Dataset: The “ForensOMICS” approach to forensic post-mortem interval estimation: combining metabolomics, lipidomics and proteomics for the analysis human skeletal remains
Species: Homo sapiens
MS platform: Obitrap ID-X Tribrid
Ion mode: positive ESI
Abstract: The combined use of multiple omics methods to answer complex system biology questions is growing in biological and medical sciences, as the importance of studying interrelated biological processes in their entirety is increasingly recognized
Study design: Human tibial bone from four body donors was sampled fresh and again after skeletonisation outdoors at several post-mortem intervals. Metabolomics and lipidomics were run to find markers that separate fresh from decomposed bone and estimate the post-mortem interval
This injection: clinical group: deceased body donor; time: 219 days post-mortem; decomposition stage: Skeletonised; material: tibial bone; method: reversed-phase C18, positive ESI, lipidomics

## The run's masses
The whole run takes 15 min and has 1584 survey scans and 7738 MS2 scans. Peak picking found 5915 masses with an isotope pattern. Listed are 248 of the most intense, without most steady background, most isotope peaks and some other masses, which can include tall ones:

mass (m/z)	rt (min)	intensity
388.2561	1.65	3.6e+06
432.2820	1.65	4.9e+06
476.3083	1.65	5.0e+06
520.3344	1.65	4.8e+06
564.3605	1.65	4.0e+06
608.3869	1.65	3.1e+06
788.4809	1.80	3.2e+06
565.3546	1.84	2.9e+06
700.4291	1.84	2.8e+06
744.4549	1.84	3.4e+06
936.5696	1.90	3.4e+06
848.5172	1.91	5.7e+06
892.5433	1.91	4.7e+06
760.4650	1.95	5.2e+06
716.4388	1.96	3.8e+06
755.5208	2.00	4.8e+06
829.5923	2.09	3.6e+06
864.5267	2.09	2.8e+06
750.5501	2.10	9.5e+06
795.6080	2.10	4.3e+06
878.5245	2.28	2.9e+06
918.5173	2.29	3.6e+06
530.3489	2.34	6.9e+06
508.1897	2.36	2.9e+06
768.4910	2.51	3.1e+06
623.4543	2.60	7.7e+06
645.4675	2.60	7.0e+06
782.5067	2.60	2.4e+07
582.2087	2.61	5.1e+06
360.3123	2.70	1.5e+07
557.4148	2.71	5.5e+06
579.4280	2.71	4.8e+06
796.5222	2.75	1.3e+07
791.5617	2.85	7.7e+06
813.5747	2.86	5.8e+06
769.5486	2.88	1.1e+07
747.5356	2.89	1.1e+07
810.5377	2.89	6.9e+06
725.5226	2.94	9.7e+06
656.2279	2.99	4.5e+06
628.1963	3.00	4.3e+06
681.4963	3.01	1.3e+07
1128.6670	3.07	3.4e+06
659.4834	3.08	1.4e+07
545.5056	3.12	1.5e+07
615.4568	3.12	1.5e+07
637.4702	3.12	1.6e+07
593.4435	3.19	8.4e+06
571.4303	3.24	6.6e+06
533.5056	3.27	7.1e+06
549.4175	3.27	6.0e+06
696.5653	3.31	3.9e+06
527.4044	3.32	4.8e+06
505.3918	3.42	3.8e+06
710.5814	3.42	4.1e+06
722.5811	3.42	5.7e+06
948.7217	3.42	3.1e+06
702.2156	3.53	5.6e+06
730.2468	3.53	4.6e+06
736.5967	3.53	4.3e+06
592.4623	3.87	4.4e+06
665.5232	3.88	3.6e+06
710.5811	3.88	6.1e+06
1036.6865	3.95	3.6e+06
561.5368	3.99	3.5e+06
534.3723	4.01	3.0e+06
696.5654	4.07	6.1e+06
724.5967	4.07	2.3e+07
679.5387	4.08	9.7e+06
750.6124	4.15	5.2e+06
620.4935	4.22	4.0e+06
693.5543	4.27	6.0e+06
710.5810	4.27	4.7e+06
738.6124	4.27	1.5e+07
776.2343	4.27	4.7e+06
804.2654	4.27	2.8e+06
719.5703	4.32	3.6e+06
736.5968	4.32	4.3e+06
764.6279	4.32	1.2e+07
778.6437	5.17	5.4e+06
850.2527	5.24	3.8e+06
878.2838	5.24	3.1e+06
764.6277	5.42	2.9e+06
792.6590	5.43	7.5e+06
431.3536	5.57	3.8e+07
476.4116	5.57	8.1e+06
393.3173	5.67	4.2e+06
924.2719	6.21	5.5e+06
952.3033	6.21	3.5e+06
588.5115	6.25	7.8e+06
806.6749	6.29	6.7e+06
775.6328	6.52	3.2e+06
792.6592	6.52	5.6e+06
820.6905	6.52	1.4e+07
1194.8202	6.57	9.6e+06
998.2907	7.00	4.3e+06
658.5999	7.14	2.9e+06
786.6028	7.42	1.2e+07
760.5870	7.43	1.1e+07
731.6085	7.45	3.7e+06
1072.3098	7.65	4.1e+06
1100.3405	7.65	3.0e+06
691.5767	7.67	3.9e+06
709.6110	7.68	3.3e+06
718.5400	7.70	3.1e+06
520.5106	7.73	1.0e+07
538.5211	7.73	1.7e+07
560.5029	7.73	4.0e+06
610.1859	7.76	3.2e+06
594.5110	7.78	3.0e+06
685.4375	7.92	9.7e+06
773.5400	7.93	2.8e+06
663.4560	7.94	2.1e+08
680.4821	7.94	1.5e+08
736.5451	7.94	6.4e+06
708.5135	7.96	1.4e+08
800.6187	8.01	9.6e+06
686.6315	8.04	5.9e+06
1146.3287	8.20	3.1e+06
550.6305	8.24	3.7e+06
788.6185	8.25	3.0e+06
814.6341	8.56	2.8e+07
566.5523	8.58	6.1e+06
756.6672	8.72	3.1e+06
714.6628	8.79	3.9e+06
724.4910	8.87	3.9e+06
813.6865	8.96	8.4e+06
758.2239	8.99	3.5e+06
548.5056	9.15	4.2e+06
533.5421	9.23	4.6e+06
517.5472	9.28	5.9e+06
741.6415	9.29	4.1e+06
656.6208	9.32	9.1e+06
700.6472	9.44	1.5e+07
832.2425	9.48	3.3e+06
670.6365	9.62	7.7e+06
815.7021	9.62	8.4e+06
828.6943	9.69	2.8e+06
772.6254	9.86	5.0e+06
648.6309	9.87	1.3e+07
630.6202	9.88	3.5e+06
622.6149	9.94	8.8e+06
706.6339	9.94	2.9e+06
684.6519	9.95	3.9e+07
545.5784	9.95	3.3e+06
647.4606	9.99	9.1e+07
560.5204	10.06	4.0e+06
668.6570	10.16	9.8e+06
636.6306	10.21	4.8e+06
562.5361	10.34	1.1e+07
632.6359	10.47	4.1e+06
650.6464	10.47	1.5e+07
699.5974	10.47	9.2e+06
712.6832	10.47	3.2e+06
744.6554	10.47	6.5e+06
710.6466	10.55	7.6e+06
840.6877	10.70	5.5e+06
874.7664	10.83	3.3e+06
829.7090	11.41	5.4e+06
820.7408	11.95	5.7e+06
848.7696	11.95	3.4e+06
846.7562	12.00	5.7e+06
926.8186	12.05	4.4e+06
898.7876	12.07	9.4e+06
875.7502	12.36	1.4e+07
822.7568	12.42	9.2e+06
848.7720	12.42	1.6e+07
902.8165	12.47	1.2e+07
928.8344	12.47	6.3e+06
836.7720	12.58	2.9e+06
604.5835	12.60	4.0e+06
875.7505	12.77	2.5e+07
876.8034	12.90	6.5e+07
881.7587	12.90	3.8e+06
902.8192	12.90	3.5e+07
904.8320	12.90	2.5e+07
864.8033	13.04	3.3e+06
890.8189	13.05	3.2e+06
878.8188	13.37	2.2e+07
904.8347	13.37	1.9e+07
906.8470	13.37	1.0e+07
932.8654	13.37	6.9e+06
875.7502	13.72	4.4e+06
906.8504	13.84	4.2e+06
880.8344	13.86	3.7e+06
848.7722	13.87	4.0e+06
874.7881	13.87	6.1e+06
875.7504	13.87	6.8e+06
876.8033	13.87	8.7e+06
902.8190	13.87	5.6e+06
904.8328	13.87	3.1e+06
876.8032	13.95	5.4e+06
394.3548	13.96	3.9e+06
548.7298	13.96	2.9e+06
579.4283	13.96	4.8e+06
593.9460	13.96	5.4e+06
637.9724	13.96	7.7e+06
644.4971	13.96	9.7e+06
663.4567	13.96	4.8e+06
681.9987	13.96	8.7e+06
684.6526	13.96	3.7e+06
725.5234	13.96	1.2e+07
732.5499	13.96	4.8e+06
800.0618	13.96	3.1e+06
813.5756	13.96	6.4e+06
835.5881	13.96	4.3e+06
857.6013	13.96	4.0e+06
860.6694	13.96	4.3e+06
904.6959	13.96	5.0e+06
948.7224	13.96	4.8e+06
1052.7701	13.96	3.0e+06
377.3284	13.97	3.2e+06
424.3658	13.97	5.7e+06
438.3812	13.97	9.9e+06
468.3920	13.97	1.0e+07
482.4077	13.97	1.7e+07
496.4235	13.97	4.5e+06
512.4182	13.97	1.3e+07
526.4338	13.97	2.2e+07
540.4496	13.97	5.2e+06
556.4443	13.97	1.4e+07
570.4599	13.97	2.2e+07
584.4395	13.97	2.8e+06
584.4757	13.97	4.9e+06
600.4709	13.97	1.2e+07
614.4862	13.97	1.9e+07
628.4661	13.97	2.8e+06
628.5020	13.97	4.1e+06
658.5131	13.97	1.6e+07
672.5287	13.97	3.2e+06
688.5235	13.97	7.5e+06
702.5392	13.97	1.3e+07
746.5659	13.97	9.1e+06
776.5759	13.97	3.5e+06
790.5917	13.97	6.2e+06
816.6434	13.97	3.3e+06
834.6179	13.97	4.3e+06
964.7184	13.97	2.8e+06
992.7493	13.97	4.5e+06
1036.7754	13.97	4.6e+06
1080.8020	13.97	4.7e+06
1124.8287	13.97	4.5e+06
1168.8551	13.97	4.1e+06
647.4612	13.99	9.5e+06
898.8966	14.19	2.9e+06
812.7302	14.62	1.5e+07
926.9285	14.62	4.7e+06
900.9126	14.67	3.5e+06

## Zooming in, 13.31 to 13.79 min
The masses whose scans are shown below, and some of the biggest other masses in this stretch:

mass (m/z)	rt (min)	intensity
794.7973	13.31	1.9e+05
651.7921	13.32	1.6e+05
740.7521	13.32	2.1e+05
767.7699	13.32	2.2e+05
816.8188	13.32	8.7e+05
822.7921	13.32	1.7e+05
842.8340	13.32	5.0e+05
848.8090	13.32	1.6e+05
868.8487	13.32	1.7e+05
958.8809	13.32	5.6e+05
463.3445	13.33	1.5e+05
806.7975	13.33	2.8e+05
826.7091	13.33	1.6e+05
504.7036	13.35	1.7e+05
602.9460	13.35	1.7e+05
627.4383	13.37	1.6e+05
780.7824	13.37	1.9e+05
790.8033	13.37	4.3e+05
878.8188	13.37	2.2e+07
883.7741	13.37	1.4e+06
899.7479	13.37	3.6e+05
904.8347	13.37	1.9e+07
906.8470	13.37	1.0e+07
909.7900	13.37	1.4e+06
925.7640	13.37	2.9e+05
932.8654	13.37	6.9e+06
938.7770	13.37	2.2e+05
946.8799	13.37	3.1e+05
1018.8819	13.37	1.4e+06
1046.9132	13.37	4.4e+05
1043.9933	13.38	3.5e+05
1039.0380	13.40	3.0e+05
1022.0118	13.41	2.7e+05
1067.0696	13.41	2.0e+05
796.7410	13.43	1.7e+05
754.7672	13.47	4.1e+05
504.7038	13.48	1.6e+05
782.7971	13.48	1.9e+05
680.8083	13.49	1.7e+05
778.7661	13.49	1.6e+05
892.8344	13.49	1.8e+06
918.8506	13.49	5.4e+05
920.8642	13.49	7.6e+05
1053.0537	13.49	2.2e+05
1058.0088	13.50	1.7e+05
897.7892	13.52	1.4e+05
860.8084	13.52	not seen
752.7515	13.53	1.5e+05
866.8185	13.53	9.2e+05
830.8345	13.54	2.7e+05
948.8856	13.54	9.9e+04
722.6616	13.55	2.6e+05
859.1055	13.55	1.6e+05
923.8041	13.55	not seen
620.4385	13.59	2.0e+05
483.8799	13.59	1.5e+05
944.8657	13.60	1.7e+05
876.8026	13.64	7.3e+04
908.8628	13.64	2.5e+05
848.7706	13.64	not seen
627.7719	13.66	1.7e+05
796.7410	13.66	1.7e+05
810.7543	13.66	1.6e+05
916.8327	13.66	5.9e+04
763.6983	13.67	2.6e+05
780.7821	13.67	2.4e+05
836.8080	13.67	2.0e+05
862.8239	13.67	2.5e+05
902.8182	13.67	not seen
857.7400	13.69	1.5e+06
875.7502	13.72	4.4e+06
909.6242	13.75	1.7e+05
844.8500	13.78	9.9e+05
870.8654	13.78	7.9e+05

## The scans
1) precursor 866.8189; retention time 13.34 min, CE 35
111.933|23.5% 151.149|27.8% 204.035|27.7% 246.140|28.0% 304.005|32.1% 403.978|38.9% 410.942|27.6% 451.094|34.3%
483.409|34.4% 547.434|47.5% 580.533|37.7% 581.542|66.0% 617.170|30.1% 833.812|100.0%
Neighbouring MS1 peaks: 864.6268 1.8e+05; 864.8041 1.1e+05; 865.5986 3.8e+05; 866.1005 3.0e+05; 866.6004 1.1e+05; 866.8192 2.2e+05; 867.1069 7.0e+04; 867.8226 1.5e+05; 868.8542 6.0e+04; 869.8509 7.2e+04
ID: Tentative composition C54H108NO6+.

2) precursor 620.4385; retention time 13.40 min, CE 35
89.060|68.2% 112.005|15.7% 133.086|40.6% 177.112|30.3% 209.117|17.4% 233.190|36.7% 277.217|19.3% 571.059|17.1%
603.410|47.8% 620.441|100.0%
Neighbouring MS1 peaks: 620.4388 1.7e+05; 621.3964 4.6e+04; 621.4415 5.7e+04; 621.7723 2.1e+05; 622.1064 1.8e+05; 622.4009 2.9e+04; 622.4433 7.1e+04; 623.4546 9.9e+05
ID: Precursor loses NH3 to 603.410. Fragments with one fitting formula: 89.060 C4H9O2+. No formula scored well. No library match. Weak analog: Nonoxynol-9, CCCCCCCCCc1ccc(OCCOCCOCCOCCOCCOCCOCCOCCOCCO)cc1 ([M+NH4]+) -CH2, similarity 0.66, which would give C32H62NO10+.

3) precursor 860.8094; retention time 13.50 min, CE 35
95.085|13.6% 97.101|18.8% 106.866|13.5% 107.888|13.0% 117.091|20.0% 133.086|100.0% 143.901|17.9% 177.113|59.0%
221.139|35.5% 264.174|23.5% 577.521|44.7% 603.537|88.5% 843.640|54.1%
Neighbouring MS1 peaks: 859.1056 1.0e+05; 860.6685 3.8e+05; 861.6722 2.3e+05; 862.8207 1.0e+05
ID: Tentative composition C55H106NO5+.
Peaks: 603.537 = C39H71O4+; 577.521 = C37H69O4+; 117.091 = C6H13O2+; 97.101 = C7H13+; 95.085 = C7H11+

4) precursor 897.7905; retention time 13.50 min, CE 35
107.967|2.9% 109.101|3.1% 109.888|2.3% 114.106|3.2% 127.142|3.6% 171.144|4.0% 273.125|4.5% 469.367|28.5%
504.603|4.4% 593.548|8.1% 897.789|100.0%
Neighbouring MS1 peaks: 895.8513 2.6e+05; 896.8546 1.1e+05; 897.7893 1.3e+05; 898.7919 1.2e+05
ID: Tentative composition C56H106NaO6+.
Peaks: 897.789 = C56H106NaO6+ precursor; 593.548 = C36H74NaO4+; 109.101 = C8H13+

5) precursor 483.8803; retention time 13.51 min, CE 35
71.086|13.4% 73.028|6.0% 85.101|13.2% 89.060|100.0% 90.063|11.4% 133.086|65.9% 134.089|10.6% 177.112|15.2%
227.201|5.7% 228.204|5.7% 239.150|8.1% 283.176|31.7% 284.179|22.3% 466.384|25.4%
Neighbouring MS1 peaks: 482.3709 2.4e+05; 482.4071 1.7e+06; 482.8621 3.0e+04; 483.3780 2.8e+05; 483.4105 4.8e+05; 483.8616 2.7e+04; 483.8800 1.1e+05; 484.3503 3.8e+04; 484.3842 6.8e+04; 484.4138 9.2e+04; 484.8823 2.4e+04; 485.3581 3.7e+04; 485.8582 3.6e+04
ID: Fragments with one fitting formula: 89.060 C4H9O2+, 85.101 C6H13+, 73.028 C3H5O2+, 71.086 C5H11+. No formula scored well. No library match. The spectrum may be mixed.

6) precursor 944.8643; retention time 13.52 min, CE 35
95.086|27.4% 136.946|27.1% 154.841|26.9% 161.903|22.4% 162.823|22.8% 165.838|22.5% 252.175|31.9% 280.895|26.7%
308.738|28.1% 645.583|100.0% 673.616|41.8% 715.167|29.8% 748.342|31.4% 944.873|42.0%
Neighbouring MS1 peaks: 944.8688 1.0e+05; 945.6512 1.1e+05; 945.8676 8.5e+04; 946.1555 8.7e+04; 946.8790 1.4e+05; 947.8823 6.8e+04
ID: Tentative composition C60H114NO6+. Some main peaks are unassigned, so the spectrum may be mixed.

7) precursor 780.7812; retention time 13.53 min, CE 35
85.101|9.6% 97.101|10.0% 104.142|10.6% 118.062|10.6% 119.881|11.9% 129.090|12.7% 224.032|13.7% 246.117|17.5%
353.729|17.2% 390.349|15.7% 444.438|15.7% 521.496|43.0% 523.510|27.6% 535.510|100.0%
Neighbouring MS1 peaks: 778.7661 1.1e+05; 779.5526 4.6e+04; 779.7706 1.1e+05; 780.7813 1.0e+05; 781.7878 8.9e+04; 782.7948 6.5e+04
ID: Tentative composition C50H102NO4+. This scan alone may not settle the call. Some main peaks are unassigned, so the spectrum may be mixed.

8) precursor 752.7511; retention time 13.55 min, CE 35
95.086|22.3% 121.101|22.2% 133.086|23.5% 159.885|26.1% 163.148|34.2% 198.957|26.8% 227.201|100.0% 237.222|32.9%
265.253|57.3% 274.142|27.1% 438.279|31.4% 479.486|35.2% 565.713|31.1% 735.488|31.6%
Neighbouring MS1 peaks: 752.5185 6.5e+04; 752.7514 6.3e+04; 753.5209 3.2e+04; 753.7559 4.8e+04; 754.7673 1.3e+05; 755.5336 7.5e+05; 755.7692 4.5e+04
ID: Fragments with one fitting formula: 163.148 C12H19+, 121.101 C9H13+, 95.086 C7H11+. No formula scored well. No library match. The spectrum may be mixed.

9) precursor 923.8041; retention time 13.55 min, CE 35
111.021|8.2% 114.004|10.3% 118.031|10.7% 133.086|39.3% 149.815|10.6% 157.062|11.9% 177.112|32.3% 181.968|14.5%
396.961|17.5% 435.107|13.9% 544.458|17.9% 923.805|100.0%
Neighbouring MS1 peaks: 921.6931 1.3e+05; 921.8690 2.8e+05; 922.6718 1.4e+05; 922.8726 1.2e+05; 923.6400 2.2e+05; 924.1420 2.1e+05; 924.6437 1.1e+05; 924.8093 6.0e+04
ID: The ion is C58H108NaO6+. Another ion of the same compound would help confirm this.

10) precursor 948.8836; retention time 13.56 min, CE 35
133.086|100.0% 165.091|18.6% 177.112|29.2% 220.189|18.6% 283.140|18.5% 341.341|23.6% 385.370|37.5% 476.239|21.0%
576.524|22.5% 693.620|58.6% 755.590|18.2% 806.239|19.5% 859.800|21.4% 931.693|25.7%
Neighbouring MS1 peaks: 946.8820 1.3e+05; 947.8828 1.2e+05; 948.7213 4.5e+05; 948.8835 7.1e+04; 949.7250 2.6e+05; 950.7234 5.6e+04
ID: Fragments with one fitting formula: 165.091 C10H13O2+. No formula scored well. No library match. The spectrum may be mixed.

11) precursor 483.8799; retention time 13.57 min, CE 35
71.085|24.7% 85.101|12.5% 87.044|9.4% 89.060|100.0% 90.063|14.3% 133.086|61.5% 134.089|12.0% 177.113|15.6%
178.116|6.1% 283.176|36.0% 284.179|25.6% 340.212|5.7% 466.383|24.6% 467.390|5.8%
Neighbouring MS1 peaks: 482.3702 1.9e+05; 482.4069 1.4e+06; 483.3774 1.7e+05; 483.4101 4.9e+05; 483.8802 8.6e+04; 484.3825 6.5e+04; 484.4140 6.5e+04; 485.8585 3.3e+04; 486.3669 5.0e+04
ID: Fragments with one fitting formula: 89.060 C4H9O2+, 87.044 C4H7O2+, 85.101 C6H13+, 71.085 C5H11+. No formula scored well. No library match. The spectrum may be mixed.

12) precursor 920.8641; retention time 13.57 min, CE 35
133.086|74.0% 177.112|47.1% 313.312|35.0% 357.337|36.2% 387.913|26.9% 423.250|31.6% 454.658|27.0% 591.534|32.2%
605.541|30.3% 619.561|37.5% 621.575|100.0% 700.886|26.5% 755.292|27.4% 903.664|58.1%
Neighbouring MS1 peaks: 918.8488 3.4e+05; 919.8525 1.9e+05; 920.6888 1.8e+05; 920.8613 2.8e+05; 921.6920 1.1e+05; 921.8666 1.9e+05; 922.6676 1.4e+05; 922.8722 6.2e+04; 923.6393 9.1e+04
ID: Tentative composition C58H114NO6+.

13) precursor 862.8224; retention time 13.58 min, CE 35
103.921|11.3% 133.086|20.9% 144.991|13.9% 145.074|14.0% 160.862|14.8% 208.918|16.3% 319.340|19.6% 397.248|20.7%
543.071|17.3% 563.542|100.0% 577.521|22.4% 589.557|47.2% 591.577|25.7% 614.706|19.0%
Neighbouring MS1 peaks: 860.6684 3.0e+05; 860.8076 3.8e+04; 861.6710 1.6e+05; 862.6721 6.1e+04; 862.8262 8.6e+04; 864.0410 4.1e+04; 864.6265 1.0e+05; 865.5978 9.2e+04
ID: Tentative composition C55H108NO5+.
Peaks: 589.557 = C39H73O3+; 577.521 = C37H69O4+; 563.542 = C37H71O3+

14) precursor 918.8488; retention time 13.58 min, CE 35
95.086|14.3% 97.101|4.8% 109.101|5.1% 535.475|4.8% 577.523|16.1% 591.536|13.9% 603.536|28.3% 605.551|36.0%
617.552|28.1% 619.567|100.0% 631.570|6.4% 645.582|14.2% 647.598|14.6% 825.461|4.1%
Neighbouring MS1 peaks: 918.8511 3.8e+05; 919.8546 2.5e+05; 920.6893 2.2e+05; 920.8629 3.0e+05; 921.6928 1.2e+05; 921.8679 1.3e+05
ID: triacylglycerol; TG 55:2; C58H108O6; [M+NH4]+.
Peaks: 647.598 = C42H79O4+; 645.582 = C42H77O4+; 619.567 = C40H75O4+; 617.552 = C40H73O4+; 605.551 = C39H73O4+; 603.536 = C39H71O4+; 591.536 = C38H71O4+; 109.101 = C8H13+; 97.101 = C7H13+; 95.086 = C7H11+

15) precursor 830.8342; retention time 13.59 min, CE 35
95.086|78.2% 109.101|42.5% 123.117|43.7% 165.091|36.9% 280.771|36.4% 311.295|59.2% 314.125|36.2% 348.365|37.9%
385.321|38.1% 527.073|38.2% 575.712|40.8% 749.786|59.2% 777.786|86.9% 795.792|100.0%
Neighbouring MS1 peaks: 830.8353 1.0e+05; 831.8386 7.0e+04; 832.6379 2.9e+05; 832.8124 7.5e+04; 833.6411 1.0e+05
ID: Fragments with one fitting formula: 123.117 C9H15+, 109.101 C8H13+, 95.086 C7H11+. No formula scored well. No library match.

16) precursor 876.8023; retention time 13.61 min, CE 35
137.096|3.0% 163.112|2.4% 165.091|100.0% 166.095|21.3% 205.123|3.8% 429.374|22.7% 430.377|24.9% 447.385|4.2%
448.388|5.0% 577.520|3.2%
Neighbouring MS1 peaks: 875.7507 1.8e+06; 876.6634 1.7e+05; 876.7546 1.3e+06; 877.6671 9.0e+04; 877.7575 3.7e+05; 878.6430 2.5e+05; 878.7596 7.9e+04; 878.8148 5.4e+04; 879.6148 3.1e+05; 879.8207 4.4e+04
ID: Tentative composition C55H106NO6+.
Peaks: 447.385 = C29H51O3+; 429.374 = C29H49O2+; 165.091 = C10H13O2+

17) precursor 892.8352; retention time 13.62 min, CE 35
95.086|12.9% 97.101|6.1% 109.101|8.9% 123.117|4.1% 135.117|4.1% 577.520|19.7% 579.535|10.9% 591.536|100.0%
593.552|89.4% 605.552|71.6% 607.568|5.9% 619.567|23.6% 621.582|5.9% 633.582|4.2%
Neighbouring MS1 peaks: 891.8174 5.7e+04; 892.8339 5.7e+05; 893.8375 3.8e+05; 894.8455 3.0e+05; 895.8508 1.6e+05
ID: Level 3: TG 53:1 | C56H106O6 | [M+NH4]+.
Peaks: 633.582 = C41H77O4+; 621.582 = C40H77O4+; 619.567 = C40H75O4+; 607.568 = C39H75O4+; 605.552 = C39H73O4+; 593.552 = C38H73O4+; 591.536 = C38H71O4+; 579.535 = C37H71O4+; 577.520 = C37H69O4+; 135.117 = C10H15+; 123.117 = C9H15+; 109.101 = C8H13+; 97.101 = C7H13+; 95.086 = C7H11+

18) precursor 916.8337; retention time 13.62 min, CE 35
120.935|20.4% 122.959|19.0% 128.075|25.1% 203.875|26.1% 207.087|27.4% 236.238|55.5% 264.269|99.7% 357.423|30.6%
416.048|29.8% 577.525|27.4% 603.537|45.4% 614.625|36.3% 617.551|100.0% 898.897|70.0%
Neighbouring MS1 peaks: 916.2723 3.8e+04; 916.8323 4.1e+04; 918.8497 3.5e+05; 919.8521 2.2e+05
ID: The ion is C58H110NO6+. Class: Glycerolipids.
Peaks: 617.551 = C40H73O4+; 614.625 = C42H80NO+; 603.537 = C39H71O4+; 264.269 = C18H34N+; 236.238 = C16H30N+; 207.087 = C8H15O6+

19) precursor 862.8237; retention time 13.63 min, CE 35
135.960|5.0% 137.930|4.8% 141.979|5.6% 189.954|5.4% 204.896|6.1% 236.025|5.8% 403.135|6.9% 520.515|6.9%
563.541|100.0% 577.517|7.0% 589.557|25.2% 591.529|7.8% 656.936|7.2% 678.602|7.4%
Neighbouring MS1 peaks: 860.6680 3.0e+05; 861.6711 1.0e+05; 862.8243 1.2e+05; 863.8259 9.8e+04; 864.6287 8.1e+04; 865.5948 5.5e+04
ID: Likely formula C55H104O5 ([M+NH4]+, ion C55H108NO5+). Class: Glycerolipids.
Peaks: 678.602 = C42H80NO5+; 589.557 = C39H73O3+; 563.541 = C37H71O3+

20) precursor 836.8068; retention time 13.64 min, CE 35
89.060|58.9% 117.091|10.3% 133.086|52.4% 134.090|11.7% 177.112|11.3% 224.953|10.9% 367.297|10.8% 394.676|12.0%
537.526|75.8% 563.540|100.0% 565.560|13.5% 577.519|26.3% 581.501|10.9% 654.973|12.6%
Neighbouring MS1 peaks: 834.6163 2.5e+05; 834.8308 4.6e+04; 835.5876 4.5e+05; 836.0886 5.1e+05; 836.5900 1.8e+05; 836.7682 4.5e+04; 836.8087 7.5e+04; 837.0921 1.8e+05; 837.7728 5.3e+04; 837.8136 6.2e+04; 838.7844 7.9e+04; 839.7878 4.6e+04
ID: Likely formula C53H102O5 ([M+NH4]+, ion C53H106NO5+). Class: Glycerolipids.
Peaks: 563.540 = C37H71O3+; 537.526 = C35H69O3+; 117.091 = C6H13O2+

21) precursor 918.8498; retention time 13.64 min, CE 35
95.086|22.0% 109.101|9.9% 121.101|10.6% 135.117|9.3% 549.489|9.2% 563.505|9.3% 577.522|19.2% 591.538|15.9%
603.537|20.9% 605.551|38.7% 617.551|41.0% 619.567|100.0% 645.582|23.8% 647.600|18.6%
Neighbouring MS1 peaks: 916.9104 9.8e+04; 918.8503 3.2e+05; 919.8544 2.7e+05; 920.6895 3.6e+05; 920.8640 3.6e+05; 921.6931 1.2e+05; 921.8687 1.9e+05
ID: [M+NH4]+ of TG 55:2, C58H108O6 (rule-based lipid annotation).
Peaks: 647.600 = C42H79O4+; 645.582 = C42H77O4+; 619.567 = C40H75O4+; 617.551 = C40H73O4+; 605.551 = C39H73O4+; 603.537 = C39H71O4+; 563.505 = C36H67O4+; 549.489 = C35H65O4+; 135.117 = C10H15+; 121.101 = C9H13+; 109.101 = C8H13+; 95.086 = C7H11+

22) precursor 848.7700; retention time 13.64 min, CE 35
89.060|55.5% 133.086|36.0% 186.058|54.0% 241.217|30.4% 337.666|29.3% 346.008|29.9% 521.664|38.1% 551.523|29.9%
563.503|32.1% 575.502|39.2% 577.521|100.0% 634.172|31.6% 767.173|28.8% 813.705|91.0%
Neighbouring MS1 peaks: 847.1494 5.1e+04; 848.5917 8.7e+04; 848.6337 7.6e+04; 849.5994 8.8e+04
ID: triacylglycerol; TG 50:2; C53H98O6; [M+NH4]+.
Peaks: 577.521 = C37H69O4+; 563.503 = C36H67O4+; 241.217 = C15H29O2+

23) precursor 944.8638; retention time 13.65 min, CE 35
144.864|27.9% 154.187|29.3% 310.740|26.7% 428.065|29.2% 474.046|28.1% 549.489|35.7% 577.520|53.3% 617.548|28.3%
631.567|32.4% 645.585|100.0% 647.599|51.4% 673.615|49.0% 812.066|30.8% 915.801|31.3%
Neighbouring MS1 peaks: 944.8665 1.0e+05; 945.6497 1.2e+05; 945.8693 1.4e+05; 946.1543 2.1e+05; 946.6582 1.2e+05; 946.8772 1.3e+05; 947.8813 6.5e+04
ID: Lipid: TG 57:3 (C60H110O6, [M+NH4]+).
Peaks: 673.615 = C44H81O4+; 647.599 = C42H79O4+; 645.585 = C42H77O4+; 631.567 = C41H75O4+; 577.520 = C37H69O4+; 549.489 = C35H65O4+

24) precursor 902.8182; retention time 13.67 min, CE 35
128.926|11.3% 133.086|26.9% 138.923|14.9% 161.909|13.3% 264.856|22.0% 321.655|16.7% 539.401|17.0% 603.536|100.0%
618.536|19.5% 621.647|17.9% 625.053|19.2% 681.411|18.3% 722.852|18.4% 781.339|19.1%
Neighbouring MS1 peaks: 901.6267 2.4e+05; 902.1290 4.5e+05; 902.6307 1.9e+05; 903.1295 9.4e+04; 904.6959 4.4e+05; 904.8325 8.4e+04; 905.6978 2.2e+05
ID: triacylglycerol; TG 54:3; C57H104O6; [M+NH4]+.
Peaks: 603.536 = C39H71O4+

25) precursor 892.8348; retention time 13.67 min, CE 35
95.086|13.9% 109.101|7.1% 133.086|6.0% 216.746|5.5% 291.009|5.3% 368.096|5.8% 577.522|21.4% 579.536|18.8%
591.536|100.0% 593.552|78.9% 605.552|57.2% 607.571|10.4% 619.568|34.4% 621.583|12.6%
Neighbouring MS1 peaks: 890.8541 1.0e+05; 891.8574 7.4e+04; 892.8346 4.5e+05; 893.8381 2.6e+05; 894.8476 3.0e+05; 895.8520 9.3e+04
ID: [M+NH4]+ of TG 53:1, C56H106O6 (rule-based lipid annotation).
Peaks: 621.583 = C40H77O4+; 619.568 = C40H75O4+; 605.552 = C39H73O4+; 593.552 = C38H73O4+; 591.536 = C38H71O4+; 579.536 = C37H71O4+; 109.101 = C8H13+; 95.086 = C7H11+

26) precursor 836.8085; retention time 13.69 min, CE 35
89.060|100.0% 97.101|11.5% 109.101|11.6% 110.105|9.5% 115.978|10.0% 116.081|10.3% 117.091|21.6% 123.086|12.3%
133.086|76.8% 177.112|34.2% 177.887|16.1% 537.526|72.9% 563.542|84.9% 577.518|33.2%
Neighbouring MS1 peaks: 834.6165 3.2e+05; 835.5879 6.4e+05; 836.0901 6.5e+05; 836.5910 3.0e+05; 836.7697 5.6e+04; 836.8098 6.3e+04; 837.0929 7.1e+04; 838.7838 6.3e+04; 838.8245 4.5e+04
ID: Likely formula C53H102O5 ([M+NH4]+, ion C53H106NO5+). Class: Glycerolipids.
Peaks: 563.542 = C37H71O3+; 537.526 = C35H69O3+; 117.091 = C6H13O2+; 109.101 = C8H13+; 97.101 = C7H13+

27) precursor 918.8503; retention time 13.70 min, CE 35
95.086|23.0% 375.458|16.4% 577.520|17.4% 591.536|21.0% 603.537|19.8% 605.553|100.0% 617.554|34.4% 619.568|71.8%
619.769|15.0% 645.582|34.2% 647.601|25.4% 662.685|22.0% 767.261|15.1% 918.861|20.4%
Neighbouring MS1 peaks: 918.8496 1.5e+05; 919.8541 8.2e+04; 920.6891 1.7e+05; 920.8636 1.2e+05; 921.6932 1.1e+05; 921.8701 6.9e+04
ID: Level 3: TG 55:2 | C58H108O6 | [M+NH4]+.
Peaks: 645.582 = C42H77O4+; 619.568 = C40H75O4+; 605.553 = C39H73O4+; 603.537 = C39H71O4+; 591.536 = C38H71O4+; 577.520 = C37H69O4+; 95.086 = C7H11+

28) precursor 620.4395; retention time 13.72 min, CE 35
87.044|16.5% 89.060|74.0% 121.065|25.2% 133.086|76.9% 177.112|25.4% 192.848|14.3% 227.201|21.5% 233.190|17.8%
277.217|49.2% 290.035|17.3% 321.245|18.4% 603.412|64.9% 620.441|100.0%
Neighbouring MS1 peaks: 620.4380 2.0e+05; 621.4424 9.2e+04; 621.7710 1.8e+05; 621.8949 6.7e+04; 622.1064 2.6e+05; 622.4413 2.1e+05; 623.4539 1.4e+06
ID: The ion is C32H62NO10+.
Peaks: 620.441 = C32H62NO10+ precursor; 603.412 = C32H59O10+ (NH3 lost); 321.245 = C23H31N+•; 277.217 = C18H29O2+; 233.190 = C16H25O+; 227.201 = C14H27O2+; 177.112 = C8H17O4+; 121.065 = C8H9O+; 89.060 = C4H9O2+; 87.044 = C4H7O2+

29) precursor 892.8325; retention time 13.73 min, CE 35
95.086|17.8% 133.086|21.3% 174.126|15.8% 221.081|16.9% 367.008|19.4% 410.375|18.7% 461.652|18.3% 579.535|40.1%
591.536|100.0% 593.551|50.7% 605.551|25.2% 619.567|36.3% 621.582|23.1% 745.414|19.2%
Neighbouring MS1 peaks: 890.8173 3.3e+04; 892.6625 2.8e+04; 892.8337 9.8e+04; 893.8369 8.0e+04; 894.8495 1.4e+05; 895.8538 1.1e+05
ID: [M+NH4]+ of TG 53:1, C56H106O6 (rule-based lipid annotation).
Peaks: 621.582 = C40H77O4+; 619.567 = C40H75O4+; 605.551 = C39H73O4+; 593.551 = C38H73O4+; 591.536 = C38H71O4+; 579.535 = C37H71O4+; 221.081 = C12H13O4+; 95.086 = C7H11+

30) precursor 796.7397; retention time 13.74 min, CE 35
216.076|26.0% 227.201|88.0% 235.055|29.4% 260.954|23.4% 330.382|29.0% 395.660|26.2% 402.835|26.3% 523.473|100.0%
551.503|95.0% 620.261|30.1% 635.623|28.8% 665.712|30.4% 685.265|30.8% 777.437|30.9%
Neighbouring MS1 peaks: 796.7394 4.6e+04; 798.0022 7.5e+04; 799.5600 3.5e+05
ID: The ion is C49H98NO6+. Class: Glycerolipids.
Peaks: 551.503 = C35H67O4+; 523.473 = C33H63O4+; 227.201 = C14H27O2+

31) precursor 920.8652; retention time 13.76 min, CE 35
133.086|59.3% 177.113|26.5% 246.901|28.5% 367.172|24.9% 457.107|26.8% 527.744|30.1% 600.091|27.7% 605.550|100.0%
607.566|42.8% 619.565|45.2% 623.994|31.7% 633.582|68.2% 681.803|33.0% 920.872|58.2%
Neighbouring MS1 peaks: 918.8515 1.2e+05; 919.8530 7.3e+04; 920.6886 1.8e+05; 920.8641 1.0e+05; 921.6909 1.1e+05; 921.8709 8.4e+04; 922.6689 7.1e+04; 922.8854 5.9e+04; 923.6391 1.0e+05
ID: Likely formula C58H110O6 ([M+NH4]+, ion C58H114NO6+). Class: Glycerolipids.
Peaks: 920.872 = C58H114NO6+ precursor; 633.582 = C41H77O4+; 619.565 = C40H75O4+; 607.566 = C39H75O4+; 605.550 = C39H73O4+

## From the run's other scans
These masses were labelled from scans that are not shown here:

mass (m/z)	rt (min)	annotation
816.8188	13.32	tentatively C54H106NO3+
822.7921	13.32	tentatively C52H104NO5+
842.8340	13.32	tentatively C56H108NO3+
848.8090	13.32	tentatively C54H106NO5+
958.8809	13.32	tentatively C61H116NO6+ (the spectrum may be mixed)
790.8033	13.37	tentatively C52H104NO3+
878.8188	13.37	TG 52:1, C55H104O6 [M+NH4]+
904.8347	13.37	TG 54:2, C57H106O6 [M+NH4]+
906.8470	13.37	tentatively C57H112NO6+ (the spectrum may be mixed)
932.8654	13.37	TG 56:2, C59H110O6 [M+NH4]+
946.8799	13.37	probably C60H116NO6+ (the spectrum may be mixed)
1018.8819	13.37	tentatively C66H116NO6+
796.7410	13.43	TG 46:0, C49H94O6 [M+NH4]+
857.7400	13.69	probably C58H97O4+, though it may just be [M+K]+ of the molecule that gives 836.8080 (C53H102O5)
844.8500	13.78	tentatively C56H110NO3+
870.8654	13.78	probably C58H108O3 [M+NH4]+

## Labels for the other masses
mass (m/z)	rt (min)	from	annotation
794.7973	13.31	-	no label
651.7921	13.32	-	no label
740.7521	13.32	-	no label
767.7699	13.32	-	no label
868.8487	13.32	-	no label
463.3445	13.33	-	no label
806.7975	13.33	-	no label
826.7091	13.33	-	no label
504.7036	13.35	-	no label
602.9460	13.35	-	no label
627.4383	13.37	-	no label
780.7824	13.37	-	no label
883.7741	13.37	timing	probably [M+Na]+ of the molecule that gives 878.8188 (TG 52:1)
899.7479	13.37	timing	probably [M+K]+ of the molecule that gives 878.8188 (TG 52:1)
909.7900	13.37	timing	probably [M+Na]+ of the molecule that gives 904.8347 (TG 54:2)
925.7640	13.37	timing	probably [M+K]+ of the molecule that gives 904.8347 (TG 54:2)
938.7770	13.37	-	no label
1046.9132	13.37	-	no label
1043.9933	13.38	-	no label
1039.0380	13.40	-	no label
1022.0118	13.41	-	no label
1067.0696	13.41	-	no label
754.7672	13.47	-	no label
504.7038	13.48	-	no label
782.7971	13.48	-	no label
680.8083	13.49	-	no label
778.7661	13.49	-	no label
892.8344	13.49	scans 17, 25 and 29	TG 53:1, C56H106O6 [M+NH4]+
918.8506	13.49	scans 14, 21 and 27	TG 55:2, C58H108O6 [M+NH4]+
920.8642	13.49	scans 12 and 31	probably C58H110O6 [M+NH4]+
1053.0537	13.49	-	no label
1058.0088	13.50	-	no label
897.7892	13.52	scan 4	tentatively C56H106NaO6+
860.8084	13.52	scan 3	tentatively C55H106NO5+ (not in the survey scan, so doubtful)
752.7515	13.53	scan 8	no label
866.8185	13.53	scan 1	tentatively C54H108NO6+
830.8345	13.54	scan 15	no label
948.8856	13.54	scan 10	no label
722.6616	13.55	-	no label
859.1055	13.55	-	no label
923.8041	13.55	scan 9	probably C58H108NaO6+ (not in the survey scan, so doubtful)
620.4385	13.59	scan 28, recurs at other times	C32H62NO10+ (perhaps background, or a peak's tail)
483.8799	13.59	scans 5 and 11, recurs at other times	no label (perhaps background, or a peak's tail)
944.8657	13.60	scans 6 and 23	TG 57:3, C60H110O6 [M+NH4]+
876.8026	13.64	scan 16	tentatively C55H106NO6+
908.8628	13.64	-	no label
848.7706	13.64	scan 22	TG 50:2, C53H98O6 [M+NH4]+ (not in the survey scan, so doubtful)
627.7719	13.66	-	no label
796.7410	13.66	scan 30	C49H98NO6+
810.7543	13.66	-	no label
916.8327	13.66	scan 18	C58H110NO6+
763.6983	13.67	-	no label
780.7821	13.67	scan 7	tentatively C50H102NO4+ (the spectrum may be mixed)
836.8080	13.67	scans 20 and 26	probably C53H102O5 [M+NH4]+
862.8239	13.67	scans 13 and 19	probably C55H104O5 [M+NH4]+
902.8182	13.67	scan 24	TG 54:3, C57H104O6 [M+NH4]+ (not in the survey scan, so doubtful)
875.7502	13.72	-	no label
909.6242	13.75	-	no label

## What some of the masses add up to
- At 13.37 min, 3 masses probably come from one molecule, TG 52:1 (C55H104O6): 878.8188 [M+NH4]+, 883.7741 [M+Na]+ and 899.7479 [M+K]+.
- At 13.37 min, 3 masses probably come from one molecule, TG 54:2 (C57H106O6): 904.8347 [M+NH4]+, 909.7900 [M+Na]+ and 925.7640 [M+K]+.